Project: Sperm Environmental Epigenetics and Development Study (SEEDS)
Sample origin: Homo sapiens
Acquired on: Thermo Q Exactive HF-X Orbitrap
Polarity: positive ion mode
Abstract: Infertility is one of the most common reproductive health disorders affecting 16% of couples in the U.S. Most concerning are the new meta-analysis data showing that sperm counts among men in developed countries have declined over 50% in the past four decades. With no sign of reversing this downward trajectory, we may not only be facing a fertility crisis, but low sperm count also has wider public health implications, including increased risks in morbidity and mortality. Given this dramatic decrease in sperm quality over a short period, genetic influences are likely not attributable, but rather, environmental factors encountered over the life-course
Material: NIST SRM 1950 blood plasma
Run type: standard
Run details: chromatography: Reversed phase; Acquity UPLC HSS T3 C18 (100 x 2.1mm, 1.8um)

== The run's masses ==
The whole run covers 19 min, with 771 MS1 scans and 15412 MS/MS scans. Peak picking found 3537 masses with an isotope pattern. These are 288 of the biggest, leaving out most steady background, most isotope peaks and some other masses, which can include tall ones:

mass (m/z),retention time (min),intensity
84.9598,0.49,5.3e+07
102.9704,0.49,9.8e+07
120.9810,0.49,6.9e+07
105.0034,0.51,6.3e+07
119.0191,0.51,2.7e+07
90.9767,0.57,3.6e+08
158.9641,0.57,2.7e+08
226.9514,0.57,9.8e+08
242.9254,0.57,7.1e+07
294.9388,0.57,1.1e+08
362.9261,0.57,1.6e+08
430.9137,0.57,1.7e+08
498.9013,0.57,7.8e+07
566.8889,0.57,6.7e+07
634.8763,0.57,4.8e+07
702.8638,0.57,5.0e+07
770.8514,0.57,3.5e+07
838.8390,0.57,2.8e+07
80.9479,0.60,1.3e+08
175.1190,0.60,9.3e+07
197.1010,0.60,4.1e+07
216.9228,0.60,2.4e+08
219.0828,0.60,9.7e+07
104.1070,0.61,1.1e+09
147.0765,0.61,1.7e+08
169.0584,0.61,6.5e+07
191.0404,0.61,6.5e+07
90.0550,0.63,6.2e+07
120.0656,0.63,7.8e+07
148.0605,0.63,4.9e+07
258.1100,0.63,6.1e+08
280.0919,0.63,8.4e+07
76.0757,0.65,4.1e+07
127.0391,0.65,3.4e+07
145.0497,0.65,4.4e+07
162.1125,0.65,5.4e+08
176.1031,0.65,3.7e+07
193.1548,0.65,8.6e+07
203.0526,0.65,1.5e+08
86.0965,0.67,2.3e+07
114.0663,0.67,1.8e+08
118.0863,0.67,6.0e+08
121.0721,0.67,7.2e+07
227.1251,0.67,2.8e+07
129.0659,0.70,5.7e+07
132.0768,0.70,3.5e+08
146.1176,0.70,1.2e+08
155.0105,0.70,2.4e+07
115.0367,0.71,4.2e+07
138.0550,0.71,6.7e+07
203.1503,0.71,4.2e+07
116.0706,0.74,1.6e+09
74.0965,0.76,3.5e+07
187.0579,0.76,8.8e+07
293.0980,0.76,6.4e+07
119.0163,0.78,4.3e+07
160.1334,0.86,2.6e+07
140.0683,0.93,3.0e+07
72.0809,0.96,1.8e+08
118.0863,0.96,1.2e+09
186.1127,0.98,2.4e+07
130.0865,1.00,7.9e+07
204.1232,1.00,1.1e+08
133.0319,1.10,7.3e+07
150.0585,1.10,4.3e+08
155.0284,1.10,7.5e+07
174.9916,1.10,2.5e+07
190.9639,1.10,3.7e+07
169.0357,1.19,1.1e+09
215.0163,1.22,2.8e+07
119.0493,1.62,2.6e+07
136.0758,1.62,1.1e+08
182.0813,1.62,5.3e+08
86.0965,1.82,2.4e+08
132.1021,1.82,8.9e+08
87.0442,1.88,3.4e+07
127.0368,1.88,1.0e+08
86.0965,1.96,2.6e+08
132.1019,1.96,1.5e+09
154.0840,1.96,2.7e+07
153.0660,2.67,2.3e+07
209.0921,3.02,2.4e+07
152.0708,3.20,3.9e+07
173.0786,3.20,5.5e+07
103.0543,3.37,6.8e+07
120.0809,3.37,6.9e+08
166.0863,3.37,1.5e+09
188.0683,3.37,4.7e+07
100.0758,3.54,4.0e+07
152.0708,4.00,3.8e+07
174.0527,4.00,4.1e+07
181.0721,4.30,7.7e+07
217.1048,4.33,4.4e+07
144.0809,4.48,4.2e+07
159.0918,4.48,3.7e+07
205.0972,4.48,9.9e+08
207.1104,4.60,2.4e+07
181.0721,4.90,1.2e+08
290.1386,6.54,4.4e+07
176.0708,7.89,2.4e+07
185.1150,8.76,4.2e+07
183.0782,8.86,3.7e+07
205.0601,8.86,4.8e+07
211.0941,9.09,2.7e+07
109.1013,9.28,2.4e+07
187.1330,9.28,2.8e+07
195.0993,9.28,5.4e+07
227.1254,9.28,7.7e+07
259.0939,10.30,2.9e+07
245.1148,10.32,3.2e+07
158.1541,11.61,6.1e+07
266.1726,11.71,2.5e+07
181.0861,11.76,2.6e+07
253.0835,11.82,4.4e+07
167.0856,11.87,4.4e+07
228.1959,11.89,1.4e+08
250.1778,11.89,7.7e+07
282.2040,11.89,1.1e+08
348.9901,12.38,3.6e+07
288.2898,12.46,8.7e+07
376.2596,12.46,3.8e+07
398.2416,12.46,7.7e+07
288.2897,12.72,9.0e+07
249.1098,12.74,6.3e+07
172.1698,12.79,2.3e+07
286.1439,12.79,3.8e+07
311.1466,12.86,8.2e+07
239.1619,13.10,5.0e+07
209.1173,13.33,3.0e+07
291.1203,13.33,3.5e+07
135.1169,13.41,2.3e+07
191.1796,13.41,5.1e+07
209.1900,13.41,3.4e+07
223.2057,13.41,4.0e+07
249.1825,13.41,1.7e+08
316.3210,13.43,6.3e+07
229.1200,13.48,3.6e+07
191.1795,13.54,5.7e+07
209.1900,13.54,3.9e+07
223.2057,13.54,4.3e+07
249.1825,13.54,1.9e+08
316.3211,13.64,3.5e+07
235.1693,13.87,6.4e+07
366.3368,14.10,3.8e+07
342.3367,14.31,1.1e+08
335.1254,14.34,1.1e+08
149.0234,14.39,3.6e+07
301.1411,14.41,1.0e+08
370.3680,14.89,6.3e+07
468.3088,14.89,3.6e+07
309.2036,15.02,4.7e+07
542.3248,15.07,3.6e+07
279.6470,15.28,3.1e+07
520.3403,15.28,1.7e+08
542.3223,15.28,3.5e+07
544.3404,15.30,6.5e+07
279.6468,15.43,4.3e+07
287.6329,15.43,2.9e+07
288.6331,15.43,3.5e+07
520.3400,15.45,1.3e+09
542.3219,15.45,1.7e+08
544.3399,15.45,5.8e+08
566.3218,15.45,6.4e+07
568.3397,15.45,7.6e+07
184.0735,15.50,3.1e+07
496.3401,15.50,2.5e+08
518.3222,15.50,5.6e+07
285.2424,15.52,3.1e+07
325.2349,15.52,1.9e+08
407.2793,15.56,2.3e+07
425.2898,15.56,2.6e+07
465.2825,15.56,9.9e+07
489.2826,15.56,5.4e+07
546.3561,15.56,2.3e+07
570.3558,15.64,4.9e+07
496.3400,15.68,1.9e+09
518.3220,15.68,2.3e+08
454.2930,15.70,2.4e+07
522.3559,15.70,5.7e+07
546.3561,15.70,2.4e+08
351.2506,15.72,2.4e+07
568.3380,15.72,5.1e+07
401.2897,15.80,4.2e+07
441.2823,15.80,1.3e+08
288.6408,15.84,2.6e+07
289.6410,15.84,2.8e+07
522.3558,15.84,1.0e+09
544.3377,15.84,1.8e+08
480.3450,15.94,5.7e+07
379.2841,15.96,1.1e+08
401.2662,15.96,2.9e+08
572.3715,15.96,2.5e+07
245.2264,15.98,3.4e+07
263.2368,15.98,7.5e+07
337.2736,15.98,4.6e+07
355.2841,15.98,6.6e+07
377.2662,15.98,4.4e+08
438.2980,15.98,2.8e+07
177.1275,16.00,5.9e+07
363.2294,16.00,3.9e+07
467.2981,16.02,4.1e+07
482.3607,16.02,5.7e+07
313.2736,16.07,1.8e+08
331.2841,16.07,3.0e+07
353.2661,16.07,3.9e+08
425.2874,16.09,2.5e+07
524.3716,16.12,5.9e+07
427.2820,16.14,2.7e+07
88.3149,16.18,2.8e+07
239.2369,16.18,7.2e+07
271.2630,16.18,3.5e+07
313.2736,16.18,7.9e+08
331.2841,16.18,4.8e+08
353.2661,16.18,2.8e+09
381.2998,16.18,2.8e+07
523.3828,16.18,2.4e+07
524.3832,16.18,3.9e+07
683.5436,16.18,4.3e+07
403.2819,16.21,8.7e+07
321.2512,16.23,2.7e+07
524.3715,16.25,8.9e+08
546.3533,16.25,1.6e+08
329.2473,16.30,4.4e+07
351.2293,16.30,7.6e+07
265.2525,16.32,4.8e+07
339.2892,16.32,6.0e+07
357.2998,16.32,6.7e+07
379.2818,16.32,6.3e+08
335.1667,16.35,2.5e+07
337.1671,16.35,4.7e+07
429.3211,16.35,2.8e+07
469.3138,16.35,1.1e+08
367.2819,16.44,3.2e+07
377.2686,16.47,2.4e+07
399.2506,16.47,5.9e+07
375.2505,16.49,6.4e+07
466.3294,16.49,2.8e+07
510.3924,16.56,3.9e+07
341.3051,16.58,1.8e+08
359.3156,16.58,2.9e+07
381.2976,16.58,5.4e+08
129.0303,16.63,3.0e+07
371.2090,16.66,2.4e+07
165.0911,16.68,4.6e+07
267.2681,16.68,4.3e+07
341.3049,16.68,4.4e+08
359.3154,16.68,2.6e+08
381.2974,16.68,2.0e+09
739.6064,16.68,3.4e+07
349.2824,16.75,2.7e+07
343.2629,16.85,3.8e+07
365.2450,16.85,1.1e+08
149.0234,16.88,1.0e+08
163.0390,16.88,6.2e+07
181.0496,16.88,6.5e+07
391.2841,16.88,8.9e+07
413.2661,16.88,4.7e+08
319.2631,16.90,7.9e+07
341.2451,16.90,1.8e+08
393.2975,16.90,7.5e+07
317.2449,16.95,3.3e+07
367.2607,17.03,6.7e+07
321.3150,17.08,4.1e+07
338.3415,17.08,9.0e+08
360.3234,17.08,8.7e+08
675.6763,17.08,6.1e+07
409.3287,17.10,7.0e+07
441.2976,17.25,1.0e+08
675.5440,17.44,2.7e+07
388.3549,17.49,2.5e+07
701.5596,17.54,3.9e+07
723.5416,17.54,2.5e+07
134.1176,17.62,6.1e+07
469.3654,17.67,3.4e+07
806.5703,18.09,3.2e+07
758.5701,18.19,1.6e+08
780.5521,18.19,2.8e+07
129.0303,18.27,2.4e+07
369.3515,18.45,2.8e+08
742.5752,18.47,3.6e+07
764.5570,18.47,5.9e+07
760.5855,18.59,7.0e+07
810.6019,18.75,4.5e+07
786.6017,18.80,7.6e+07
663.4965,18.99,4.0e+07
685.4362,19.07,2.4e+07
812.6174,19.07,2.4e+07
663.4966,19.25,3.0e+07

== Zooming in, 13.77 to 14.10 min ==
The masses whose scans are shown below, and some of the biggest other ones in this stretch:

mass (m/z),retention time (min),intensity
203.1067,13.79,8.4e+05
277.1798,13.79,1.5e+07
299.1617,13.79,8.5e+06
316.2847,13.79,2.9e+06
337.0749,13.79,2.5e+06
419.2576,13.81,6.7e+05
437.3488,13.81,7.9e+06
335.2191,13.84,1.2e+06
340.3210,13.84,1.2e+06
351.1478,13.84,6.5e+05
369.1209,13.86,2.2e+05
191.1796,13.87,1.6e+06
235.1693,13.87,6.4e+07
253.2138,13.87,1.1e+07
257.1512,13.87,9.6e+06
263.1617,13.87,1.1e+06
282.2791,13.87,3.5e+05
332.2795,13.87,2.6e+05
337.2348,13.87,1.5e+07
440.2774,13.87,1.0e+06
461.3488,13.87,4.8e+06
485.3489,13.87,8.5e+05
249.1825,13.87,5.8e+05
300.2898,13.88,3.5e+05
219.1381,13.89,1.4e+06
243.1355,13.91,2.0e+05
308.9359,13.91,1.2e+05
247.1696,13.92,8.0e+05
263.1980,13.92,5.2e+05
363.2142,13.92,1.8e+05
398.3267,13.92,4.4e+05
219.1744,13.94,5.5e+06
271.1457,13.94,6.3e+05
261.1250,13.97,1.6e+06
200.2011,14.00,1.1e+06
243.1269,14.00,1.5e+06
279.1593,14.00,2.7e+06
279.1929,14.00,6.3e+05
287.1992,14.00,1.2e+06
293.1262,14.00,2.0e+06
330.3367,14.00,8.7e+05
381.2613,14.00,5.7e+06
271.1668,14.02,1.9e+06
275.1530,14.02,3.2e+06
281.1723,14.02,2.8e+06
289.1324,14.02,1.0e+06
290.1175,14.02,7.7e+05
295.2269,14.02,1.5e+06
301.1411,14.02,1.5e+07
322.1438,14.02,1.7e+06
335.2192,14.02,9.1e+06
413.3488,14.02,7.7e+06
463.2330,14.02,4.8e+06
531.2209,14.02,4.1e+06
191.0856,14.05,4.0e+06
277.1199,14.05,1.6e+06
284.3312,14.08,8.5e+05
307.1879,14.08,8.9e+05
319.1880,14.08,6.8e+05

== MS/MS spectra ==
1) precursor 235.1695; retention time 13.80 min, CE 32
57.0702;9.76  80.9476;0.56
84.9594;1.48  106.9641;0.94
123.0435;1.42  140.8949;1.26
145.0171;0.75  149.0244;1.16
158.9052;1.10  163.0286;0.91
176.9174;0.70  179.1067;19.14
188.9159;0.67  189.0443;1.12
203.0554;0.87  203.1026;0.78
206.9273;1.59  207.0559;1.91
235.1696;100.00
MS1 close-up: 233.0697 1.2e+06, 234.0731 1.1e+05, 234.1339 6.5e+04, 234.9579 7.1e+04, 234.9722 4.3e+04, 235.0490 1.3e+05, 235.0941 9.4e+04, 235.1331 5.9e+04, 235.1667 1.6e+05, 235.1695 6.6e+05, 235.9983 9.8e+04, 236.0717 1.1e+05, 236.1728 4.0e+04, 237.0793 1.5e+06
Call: Likely formula C15H22O2 ([M+H]+, ion C15H23O2+). This scan alone may not settle the call. Estimated probability 0.73.
Fragment ions:
57.0702 C4H9+
123.0435 C7H7O2+
179.1067 C11H15O2+ loss of C4H8
235.1696 precursor

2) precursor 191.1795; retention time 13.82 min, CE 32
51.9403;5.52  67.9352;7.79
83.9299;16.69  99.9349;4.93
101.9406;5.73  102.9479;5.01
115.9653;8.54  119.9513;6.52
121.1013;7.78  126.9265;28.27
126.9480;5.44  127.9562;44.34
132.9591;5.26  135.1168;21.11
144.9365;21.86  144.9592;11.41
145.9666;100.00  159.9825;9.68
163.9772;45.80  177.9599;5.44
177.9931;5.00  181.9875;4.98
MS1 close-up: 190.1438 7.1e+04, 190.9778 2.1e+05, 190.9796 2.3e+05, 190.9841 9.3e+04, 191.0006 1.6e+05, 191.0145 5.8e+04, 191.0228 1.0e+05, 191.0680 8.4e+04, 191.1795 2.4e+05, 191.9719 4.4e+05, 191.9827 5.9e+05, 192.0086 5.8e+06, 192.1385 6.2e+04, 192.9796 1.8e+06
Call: The ion is C14H23+. May be an in-source fragment. Much of the strong signal is not assigned to this ion. The spectrum may be mixed.

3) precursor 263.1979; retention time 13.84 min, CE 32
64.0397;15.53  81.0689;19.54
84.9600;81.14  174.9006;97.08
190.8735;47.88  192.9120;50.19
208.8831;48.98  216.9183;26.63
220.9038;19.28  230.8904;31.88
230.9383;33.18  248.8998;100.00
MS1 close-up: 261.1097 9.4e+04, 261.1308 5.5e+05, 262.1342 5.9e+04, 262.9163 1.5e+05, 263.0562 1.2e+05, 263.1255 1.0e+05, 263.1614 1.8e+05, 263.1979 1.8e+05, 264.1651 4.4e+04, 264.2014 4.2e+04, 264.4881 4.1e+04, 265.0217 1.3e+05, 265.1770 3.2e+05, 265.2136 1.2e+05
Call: Likely inorganic or metal-containing ion. Estimated probability 0.80. The spectrum may be mixed.

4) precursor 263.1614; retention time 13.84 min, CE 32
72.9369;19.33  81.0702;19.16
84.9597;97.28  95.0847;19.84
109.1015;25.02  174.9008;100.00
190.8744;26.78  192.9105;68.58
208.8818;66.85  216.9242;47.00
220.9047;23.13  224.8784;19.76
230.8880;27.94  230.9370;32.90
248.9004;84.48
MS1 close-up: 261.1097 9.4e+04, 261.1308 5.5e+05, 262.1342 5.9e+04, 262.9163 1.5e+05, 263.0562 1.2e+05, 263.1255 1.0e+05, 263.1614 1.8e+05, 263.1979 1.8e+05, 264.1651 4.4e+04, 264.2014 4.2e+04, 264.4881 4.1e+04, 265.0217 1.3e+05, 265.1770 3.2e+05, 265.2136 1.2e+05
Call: Likely inorganic or metal-containing ion. Estimated probability 0.80. The spectrum may be mixed.

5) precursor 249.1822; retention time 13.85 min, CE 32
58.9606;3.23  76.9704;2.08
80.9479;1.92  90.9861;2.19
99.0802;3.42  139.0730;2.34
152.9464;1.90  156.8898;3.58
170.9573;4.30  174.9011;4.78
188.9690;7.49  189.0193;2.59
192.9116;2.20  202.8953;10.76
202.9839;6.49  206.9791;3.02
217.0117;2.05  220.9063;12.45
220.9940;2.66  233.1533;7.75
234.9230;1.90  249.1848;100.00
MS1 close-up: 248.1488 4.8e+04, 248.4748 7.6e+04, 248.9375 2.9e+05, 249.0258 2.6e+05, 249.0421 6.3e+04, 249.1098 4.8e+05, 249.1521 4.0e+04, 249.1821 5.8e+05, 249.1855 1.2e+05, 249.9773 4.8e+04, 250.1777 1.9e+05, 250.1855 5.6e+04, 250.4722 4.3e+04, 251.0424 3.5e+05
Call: Likely inorganic or metal-containing ion. Estimated probability 0.80. The spectrum may be mixed.

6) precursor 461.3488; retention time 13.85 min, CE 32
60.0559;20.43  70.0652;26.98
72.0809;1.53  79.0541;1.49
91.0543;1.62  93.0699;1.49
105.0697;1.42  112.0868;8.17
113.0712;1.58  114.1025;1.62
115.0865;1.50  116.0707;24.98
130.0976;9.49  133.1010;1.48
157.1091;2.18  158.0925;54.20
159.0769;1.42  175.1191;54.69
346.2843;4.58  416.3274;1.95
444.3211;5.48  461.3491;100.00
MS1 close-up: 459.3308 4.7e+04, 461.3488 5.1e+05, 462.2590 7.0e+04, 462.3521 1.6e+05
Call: Likely formula C26H44N4O3 ([M+H]+, ion C26H45N4O3+). Estimated probability 0.98. Class: Carboxylic acids and derivatives.
Fragment ions:
70.0652 C4H8N+
112.0868 C5H10N3+
116.0707 C5H10NO2+
130.0976 C5H12N3O+
158.0925 C6H12N3O2+
175.1191 C6H15N4O2+
444.3211 C26H42N3O3+ loss of NH3
461.3491 precursor

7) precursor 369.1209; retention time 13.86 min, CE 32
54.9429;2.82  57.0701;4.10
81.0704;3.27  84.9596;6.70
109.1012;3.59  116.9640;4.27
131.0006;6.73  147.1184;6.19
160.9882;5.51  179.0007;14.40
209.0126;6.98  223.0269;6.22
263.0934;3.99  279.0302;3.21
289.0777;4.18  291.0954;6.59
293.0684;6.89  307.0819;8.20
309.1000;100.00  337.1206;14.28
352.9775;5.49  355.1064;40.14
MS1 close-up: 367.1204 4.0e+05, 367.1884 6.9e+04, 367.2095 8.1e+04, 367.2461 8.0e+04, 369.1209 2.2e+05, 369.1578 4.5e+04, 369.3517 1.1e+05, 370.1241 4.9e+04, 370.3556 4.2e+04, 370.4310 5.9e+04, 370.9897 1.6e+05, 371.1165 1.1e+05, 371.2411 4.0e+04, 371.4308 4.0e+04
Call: Neutral losses: C2H4O2 to 309.1000. Candidate ion formulas, none certain: C17H22ClN2O5+, score 0.23.

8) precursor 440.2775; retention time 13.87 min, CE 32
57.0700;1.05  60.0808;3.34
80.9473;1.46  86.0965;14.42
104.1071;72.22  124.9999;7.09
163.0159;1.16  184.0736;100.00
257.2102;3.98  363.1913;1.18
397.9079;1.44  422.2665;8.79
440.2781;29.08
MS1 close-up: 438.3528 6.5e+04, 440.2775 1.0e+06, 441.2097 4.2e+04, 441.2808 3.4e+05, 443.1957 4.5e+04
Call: lysophosphatidylcholine; LPC 12:0; C20H42NO7P; [M+H]+.
Fragment ions:
86.0965 C5H12N+
104.1071 C5H14NO+
124.9999 C2H6O4P+
184.0736 C5H15NO4P+
422.2665 C20H41NO6P+ loss of H2O
440.2781 precursor

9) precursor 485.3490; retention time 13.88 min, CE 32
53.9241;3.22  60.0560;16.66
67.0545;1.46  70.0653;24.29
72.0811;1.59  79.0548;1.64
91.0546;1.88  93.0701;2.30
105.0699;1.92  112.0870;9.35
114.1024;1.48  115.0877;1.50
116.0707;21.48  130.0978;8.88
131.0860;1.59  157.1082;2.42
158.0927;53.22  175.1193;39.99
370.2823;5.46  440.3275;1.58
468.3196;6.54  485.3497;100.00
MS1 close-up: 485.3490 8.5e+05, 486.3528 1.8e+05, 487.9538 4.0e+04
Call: Likely formula C28H44N4O3 ([M+H]+, ion C28H45N4O3+). Estimated probability 0.97. Class: Carboxylic acids and derivatives.
Fragment ions:
70.0653 C4H8N+
93.0701 C7H9+
112.0870 C5H10N3+
116.0707 C5H10NO2+
130.0978 C5H12N3O+
157.1082 C6H13N4O+
158.0927 C6H12N3O2+
175.1193 C6H15N4O2+
485.3497 precursor

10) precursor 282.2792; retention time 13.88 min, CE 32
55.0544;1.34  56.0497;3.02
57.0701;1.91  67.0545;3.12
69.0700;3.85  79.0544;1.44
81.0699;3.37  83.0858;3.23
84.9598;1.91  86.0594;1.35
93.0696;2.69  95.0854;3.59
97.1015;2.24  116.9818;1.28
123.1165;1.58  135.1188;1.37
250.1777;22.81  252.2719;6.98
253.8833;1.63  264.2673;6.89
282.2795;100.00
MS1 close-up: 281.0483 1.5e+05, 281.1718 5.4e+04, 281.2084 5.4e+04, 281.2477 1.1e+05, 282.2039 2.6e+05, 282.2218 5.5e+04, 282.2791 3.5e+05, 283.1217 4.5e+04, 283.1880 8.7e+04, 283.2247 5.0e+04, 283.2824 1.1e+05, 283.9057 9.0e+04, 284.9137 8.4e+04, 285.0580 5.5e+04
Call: The ion is C18H36NO+.

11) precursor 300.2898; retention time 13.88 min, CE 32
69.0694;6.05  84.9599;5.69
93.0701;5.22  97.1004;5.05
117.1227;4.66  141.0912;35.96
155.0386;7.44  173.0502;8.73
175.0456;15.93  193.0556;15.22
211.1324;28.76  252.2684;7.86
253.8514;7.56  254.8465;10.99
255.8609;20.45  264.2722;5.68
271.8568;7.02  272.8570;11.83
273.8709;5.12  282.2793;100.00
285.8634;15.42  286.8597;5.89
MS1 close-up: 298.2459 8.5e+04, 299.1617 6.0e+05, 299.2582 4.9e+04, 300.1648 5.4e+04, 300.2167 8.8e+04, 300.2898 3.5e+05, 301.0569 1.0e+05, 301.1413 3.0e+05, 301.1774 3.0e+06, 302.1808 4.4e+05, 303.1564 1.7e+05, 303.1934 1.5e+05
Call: Likely formula C18H37NO2 ([M+H]+, ion C18H38NO2+). Estimated probability 0.74.
Fragment ions:
69.0694 C5H9+
93.0701 C7H9+
97.1004 C7H13+
141.0912 C8H13O2+
252.2684 C17H34N+ loss of CH4O2
282.2793 C18H36NO+ loss of H2O

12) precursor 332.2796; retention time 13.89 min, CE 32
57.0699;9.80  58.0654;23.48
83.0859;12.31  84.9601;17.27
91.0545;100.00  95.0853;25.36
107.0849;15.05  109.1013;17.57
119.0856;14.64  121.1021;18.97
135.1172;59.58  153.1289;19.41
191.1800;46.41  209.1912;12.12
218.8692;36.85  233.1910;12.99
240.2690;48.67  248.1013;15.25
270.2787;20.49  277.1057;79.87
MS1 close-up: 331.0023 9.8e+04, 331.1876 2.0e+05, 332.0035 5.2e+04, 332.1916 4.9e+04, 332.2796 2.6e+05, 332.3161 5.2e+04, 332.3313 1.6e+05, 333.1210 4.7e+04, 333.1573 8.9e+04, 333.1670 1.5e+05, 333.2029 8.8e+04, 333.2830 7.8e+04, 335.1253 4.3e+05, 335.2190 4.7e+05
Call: Best ion formula, uncertain: C18H38NO4+. This scan alone may not settle the call. Estimated probability 0.72. The spectrum may be mixed.
Fragment ions:
57.0699 C4H9+
58.0654 C3H8N+
83.0859 C6H11+
91.0545 C7H7+
95.0853 C7H11+
107.0849 C8H11+
109.1013 C8H13+
119.0856 C9H11+
121.1021 C9H13+
135.1172 C10H15+
233.1910 C16H25O+
240.2690 C16H34N+ loss of C2H4O4
270.2787 C17H36NO+ loss of CH2O3

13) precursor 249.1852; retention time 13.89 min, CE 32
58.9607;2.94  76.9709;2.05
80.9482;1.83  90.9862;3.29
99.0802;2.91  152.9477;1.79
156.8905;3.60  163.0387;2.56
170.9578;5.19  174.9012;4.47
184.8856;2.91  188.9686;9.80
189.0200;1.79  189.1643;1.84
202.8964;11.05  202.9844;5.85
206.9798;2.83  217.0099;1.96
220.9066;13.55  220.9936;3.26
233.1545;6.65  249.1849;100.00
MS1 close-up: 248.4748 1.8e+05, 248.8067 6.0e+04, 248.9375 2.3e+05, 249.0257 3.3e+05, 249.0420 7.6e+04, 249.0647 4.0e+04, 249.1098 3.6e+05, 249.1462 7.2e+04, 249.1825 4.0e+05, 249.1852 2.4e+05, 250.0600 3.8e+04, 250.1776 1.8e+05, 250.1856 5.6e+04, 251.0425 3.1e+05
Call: The ion is C16H25O2+. This scan alone may not settle the call. The spectrum may be mixed.

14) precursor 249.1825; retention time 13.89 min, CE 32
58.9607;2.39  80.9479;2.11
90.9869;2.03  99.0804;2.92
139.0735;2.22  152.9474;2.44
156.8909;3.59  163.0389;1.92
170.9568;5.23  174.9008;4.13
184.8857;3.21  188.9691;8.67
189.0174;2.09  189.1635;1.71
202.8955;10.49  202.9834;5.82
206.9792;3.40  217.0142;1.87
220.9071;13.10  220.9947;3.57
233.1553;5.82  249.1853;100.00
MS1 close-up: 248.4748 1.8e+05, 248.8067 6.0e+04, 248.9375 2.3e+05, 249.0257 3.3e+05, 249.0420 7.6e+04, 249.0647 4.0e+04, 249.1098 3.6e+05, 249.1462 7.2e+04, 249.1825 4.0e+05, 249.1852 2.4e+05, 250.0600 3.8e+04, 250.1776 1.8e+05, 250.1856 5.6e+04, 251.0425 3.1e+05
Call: Likely inorganic or metal-containing ion. Estimated probability 0.80. The spectrum may be mixed.

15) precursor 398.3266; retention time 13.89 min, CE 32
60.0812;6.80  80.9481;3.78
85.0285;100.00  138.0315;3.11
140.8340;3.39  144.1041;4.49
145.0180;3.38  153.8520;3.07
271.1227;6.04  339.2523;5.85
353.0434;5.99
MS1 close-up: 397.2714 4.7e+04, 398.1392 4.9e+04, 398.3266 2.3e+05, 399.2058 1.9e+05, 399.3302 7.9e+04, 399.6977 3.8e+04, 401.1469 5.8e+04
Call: Level 3: CAR 16:1 | C23H43NO4 | [M+H]+.
Fragment ions:
60.0812 C3H10N+
85.0285 C4H5O2+
339.2523 C20H35O4+ loss of C3H9N

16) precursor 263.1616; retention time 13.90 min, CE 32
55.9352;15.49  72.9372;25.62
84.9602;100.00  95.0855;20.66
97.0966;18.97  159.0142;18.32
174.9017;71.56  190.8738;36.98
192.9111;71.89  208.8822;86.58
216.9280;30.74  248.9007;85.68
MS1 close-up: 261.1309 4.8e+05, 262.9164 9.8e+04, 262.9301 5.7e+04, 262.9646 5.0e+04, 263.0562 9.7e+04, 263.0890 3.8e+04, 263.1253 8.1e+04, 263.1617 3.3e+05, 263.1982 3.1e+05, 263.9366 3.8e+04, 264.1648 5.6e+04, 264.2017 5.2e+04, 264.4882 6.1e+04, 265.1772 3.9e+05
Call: Likely inorganic or metal-containing ion. Estimated probability 0.80. The spectrum may be mixed.

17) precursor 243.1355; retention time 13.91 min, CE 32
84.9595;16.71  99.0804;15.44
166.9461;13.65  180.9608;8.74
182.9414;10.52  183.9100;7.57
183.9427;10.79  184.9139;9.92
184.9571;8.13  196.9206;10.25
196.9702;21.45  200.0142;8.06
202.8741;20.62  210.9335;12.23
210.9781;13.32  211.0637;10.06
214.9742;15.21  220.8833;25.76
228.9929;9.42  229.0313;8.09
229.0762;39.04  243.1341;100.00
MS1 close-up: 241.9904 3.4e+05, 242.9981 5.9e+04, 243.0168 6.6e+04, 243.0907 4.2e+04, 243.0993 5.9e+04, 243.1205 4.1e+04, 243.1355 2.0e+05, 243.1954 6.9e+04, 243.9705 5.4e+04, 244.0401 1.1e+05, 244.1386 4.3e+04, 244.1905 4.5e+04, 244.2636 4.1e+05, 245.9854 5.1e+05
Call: Fragments with one fitting formula: 99.0804 C6H11O+. The spectrum may be mixed.

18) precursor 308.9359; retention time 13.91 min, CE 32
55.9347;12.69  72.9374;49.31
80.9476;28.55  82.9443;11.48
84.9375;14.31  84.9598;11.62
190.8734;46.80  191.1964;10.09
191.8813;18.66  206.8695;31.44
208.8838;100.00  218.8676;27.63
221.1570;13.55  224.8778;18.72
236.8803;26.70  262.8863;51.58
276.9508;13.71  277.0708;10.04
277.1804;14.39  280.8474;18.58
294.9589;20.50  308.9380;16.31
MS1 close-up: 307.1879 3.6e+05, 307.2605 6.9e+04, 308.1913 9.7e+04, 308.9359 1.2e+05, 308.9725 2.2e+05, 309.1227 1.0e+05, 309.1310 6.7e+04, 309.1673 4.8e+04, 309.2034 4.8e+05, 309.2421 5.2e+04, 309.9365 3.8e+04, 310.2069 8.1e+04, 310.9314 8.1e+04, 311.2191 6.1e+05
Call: Likely inorganic or metal-containing ion. Estimated probability 0.80. The spectrum may be mixed.

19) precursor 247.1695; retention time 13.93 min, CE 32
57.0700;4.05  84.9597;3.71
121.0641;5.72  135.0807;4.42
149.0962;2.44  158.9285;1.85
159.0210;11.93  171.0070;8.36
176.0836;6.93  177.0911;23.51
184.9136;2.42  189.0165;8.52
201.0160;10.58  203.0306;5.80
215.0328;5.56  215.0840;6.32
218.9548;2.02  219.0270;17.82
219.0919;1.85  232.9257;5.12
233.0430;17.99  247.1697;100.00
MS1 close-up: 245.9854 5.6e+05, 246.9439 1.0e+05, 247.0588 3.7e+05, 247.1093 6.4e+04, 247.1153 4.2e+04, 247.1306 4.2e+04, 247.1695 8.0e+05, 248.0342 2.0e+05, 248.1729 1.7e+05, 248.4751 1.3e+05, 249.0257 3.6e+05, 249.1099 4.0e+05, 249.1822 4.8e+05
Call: Best ion formula, uncertain: C16H23O2+.

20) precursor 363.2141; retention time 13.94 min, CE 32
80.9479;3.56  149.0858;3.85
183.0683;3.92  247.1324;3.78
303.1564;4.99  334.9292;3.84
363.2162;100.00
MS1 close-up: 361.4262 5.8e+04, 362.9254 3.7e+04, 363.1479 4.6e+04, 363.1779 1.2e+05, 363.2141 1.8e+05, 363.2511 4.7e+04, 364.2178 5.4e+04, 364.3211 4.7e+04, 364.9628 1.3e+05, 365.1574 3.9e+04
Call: Best ion formula, uncertain: C19H32NaO5+. Another ion of the same compound would help confirm this. The spectrum may be mixed.

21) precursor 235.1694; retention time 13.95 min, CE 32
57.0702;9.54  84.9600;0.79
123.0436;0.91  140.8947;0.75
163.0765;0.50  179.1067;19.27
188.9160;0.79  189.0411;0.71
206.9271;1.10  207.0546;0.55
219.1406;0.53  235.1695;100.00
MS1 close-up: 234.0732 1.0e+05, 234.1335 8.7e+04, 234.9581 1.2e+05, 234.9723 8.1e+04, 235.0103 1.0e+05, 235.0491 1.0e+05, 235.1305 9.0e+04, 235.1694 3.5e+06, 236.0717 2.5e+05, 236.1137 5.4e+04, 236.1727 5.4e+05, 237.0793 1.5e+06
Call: Likely 3,5-Ditert-butyl-4-hydroxybenzaldehyde, CC(C)(C)c1cc(C=O)cc(C(C)(C)C)c1O (C15H22O2, [M+H]+). Estimated probability 0.87.
Fragment ions:
57.0702 C4H9+ (*C(C)(C)C)
123.0436 C7H7O2+
179.1067 C11H15O2+ (*c1cc(C=O)cc(C(C)(C)C)c1O)
235.1695 precursor
Chance of each structure for C15H22O2 [M+H]+:
3,5-Ditert-butyl-4-hydroxybenzaldehyde, CC(C)(C)c1cc(C=O)cc(C(C)(C)C)c1O 87%
3,5-Di-tert-butylsalicylaldehyde, CC(C)(C)c1cc(C=O)c(O)c(C(C)(C)C)c1 6%
other 7%

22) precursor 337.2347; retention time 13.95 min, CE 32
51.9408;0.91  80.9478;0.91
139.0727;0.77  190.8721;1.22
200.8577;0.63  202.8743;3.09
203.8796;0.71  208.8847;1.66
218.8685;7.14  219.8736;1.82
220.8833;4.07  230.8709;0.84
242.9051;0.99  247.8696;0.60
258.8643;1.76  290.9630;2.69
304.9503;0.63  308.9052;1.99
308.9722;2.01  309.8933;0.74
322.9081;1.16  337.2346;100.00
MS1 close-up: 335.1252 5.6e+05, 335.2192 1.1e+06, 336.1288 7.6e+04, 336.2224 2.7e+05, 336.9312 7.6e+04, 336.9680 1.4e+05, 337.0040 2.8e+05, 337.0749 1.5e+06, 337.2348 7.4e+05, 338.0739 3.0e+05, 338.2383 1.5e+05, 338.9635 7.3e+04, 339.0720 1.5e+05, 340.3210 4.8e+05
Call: Best ion formula, uncertain: C18H34NaO4+. Another ion of the same compound would help confirm this. The spectrum may be mixed.

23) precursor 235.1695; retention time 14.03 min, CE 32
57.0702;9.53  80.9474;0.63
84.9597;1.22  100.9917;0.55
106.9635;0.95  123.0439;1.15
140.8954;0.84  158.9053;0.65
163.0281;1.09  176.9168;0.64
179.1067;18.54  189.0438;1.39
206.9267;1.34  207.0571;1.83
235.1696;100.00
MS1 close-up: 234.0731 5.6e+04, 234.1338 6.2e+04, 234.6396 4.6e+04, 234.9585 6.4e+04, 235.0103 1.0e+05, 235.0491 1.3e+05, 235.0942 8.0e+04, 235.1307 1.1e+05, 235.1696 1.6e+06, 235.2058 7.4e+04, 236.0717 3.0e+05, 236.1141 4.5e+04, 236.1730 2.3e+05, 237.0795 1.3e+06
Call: The ion is C15H23O2+. This scan alone may not settle the call. Estimated probability 0.98.
Fragment ions:
57.0702 C4H9+
123.0439 C7H7O2+
179.1067 C11H15O2+ loss of C4H8
235.1696 precursor
Chance of each structure for C15H22O2 [M+H]+:
Petasol, C=C(C)C1CC2(C)C(=CC1=O)CCC(O)C2C 13%
3,5-Ditert-butyl-4-hydroxybenzaldehyde, CC(C)(C)c1cc(C=O)cc(C(C)(C)C)c1O 5%
other 82%

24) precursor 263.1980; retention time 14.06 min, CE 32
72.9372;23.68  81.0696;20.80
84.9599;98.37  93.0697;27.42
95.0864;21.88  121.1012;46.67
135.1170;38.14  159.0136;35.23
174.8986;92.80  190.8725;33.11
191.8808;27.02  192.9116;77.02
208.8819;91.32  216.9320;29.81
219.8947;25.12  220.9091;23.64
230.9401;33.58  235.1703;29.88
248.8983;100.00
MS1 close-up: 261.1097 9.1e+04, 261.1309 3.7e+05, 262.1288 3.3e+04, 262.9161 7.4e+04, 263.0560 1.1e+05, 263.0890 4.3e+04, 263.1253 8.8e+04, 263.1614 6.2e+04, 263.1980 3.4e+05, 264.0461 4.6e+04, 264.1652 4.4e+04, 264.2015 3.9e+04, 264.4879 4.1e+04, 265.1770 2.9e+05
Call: Likely inorganic or metal-containing ion. This scan alone may not settle the call. Estimated probability 0.78. The spectrum may be mixed.

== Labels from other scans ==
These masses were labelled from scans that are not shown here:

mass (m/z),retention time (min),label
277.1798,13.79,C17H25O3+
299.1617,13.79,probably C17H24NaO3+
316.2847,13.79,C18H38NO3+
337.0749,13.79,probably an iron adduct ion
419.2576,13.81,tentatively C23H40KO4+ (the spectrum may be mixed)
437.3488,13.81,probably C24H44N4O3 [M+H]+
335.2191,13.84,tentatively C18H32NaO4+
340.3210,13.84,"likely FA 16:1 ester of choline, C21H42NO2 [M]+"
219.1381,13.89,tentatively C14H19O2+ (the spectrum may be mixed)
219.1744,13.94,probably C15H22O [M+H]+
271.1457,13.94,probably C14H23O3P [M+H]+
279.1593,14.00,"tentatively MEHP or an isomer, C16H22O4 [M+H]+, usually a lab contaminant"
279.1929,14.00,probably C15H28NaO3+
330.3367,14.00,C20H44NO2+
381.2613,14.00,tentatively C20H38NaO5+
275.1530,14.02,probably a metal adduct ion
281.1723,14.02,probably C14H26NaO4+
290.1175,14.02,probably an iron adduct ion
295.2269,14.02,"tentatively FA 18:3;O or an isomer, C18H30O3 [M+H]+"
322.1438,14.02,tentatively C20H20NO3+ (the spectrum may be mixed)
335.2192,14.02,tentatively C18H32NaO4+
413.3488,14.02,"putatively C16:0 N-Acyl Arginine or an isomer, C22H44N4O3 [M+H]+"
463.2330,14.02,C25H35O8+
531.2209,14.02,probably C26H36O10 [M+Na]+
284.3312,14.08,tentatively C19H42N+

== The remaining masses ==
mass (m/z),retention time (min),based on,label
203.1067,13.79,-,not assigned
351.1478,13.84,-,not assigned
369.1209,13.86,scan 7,not assigned
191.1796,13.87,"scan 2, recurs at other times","probably C14H23+ (the spectrum may be mixed) (perhaps background, or a peak's tail)"
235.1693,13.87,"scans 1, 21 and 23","likely 3,5-Ditert-butyl-4-hydroxybenzaldehyde, C15H22O2 [M+H]+, usually a lab contaminant"
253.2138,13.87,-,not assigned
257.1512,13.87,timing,"probably [M+Na]+ of the molecule that gives 235.1693 (likely 3,5-Ditert-butyl-4-hydroxybenzaldehyde), usually a lab contaminant"
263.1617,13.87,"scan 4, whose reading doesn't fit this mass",not assigned
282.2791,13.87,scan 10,probably C18H36NO+
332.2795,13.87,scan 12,tentatively C18H38NO4+ (the spectrum may be mixed)
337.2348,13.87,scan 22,tentatively C18H34NaO4+ (the spectrum may be mixed)
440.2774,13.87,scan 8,"LPC 12:0, C20H42NO7P [M+H]+"
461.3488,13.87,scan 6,probably C26H44N4O3 [M+H]+
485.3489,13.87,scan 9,probably C28H44N4O3 [M+H]+
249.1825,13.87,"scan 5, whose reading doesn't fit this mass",not assigned
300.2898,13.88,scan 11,probably C18H37NO2 [M+H]+
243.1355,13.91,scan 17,not assigned
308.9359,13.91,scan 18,probably an inorganic or metal-containing ion
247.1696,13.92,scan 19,tentatively C16H23O2+
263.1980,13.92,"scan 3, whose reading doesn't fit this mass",not assigned
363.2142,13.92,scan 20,tentatively C19H32NaO5+ (the spectrum may be mixed)
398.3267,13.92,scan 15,"CAR 16:1, C23H43NO4 [M+H]+"
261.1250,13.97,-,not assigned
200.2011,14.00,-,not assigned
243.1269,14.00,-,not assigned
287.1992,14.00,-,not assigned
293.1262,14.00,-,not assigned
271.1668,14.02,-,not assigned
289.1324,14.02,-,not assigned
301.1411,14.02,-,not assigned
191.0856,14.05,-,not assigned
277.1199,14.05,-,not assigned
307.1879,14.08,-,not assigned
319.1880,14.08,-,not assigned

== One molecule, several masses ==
- At 13.87 min, 2 masses probably come from one molecule, likely 3,5-Ditert-butyl-4-hydroxybenzaldehyde (C15H22O2), usually a lab contaminant: 235.1693 [M+H]+ and 257.1512 [M+Na]+.